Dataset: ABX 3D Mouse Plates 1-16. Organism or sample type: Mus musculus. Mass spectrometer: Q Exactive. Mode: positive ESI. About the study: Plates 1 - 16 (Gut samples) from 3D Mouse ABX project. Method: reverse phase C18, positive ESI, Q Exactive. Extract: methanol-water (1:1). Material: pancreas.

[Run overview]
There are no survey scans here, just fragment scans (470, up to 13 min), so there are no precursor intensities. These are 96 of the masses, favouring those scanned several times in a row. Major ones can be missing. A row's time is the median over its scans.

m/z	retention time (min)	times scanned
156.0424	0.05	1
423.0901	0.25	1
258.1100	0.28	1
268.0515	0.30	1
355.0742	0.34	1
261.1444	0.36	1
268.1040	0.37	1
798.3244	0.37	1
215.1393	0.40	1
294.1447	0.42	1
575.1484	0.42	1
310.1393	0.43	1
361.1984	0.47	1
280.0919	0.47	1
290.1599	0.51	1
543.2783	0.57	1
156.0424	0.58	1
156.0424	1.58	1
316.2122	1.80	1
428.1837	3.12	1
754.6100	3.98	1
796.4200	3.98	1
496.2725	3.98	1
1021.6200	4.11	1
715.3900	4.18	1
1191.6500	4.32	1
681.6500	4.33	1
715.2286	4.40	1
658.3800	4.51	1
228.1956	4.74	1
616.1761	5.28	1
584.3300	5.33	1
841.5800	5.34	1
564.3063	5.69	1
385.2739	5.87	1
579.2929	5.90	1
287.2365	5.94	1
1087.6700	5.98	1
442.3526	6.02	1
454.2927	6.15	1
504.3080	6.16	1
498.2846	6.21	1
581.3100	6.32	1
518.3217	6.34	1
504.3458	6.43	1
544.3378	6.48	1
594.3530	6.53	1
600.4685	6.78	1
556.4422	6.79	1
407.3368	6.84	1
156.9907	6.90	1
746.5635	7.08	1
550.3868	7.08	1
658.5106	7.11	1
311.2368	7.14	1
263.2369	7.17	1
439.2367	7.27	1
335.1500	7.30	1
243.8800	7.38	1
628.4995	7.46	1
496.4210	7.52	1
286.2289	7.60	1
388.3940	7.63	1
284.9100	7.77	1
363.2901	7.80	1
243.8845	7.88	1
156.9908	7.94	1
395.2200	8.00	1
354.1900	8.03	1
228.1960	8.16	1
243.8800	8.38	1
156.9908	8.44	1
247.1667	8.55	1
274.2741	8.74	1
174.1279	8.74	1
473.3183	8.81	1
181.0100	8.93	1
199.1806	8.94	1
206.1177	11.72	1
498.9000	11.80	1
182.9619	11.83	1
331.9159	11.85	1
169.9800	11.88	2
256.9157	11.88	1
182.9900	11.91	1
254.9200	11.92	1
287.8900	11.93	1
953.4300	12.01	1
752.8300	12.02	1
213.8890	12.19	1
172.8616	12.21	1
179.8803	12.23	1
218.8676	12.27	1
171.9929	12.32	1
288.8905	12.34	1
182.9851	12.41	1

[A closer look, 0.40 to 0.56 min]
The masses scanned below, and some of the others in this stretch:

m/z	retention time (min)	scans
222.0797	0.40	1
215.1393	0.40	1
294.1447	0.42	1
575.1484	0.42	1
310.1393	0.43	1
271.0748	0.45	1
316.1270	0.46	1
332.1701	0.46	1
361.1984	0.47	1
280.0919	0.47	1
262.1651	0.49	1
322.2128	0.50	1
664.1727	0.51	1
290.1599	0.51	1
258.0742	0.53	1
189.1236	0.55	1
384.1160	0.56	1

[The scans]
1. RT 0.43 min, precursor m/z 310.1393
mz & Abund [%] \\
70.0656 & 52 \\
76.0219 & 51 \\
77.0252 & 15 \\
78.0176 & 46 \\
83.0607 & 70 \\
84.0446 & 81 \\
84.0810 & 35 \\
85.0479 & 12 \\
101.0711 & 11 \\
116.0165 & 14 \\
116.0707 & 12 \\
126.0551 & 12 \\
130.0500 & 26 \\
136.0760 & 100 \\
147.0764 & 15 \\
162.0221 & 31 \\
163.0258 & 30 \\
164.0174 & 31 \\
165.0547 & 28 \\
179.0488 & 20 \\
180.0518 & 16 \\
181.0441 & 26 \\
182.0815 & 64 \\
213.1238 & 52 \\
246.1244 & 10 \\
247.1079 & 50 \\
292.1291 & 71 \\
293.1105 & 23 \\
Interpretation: Precursor loses H2O to 292.1291, CH2O2 + H2O to 246.1244. Tentatively Gln-Tyr, NC(=O)CCC(N)C(=O)NC(Cc1ccc(O)cc1)C(=O)O or a related isomer (C14H19N3O5, [M+H]+). Likely class: Carboxylic acids and derivatives.

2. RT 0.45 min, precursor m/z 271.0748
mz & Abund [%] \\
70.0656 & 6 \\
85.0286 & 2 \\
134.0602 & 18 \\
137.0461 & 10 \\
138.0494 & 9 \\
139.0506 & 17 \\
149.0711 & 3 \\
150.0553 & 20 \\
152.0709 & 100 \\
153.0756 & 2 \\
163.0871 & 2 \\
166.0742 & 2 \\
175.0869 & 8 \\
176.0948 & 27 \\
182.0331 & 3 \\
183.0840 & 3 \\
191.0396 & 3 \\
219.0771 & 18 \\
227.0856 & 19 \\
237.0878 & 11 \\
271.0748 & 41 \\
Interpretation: Precursor loses H2S to 237.0878, CO2 to 227.0856. Best ion formula, uncertain: C11H15N2O4S+.
Possible structures for C11H14N2O4S [M+H]+ (probability):
Cc1ncc(CO)c(C2NC(C(=O)O)CS2)c1O, p=0.50
other, p=0.50

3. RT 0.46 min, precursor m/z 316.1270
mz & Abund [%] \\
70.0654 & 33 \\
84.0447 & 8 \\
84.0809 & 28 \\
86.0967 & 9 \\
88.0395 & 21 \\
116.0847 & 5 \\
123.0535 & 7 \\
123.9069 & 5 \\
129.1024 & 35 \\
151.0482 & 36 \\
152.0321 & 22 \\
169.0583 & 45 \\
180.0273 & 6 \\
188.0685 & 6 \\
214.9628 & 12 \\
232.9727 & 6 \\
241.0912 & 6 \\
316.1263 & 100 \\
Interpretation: Likely Phe-Gln, NC(=O)CCC(NC(=O)C(N)Cc1ccccc1)C(=O)O or a close isomer (C14H19N3O4, [M+Na]+). Likely class: Carboxylic acids and derivatives.

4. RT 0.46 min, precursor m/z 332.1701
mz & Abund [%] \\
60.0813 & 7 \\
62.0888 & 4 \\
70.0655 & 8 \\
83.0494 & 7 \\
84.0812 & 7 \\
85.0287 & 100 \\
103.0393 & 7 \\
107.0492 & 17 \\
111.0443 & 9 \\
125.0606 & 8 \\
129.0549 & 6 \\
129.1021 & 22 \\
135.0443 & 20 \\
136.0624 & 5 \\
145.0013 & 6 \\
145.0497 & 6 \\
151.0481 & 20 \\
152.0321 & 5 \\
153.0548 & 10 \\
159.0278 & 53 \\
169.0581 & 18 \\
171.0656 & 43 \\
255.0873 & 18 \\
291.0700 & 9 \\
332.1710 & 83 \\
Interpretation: Assigned product ions: 171.0656 C8H11O4+, 85.0287 C4H5O2+. Probably CAR 8:2;O3, C15H25NO7, as [M+H]+.

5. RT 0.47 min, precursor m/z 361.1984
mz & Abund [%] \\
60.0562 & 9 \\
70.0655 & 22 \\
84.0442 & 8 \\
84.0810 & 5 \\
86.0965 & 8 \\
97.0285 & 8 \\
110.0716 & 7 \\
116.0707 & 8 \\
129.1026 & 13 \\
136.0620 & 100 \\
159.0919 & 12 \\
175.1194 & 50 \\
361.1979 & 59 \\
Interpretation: Ion C17H25N6O3+, likely [M+H]+ of C17H24N6O3; structure open. Likely class: Carboxylic acids and derivatives. A better scan would help confirm this.
Possible structures for C17H24N6O3 [M+H]+ (probability):
tryptophylarginine, NC(N)=NCCCC(NC(=O)C(N)Cc1c[nH]c2ccccc12)C(=O)O, p=0.45
N=C(N)NCCCC(N)C(=O)NC(Cc1c[nH]c2ccccc12)C(=O)O, p=0.08
other, p=0.47

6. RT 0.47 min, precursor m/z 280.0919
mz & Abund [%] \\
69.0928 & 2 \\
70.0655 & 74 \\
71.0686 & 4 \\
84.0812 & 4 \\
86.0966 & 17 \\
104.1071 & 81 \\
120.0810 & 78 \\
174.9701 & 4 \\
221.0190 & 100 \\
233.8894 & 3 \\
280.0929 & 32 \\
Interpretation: Precursor loses C3H9N to 221.0190. [M+Na]+ of C8H20NO6P, probably Glycero-3-phosphocholine, C[N+](C)(C)CCOP(=O)([O-])OCC(O)CO. Likely class: Glycerophospholipids.
Possible structures for C8H20NO6P [M+Na]+ (probability):
Glycero-3-phosphocholine, C[N+](C)(C)CCOP(=O)([O-])OCC(O)CO, p=0.86
beta-glycerylphosphocholine, C[N+](C)(C)CCOP(=O)([O-])OC(CO)CO, p=0.04
other, p=0.10

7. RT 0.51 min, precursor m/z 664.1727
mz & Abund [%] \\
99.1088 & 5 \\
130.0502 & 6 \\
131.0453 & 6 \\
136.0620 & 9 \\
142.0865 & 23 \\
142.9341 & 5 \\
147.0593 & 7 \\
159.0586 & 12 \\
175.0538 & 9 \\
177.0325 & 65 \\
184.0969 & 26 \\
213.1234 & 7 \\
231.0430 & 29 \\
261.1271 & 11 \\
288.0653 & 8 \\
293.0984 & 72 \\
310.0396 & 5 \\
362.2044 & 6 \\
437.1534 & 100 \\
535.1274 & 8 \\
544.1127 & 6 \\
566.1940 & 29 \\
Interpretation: Low-mass fragments fit 142.0865 C7H12NO2+, 136.0620 C5H6N5+, 130.0502 C5H8NO3+.

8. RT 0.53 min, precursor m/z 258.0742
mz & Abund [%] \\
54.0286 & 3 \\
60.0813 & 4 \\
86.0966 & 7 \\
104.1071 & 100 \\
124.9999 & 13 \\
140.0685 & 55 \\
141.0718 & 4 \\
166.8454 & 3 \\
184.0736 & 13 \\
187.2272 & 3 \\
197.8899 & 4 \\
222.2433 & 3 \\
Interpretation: Precursor loses C2H2O3 to 184.0736. Low-mass fragments fit 104.1071 C5H14NO+, 86.0966 C5H12N+.

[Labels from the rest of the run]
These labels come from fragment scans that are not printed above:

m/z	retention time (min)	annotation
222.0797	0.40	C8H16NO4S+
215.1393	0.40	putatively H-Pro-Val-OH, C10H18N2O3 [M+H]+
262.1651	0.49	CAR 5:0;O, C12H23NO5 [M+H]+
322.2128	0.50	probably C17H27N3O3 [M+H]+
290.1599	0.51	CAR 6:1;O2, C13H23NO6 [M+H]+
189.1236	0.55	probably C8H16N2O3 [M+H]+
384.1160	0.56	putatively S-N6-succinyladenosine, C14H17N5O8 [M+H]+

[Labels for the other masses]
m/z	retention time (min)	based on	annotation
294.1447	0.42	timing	probably [M+H]+ of the molecule that gives 316.1270 (likely Phe-Gln or an isomer)
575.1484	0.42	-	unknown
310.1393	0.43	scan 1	tentatively Gln-Tyr or an isomer, C14H19N3O5 [M+H]+
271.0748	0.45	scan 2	tentatively C11H15N2O4S+
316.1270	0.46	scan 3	likely Phe-Gln or an isomer, C14H19N3O4 [M+Na]+
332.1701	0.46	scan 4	likely CAR 8:2;O3, C15H25NO7 [M+H]+
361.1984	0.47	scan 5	probably C17H24N6O3 [M+H]+
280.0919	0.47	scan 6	likely Glycero-3-phosphocholine, C8H20NO6P [M+Na]+
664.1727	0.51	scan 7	unknown
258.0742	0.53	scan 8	unknown

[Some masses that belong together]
- At 0.46 min, 2 masses probably come from one molecule, likely Phe-Gln or an isomer (C14H19N3O4): 316.1270 [M+Na]+ and 294.1447 [M+H]+.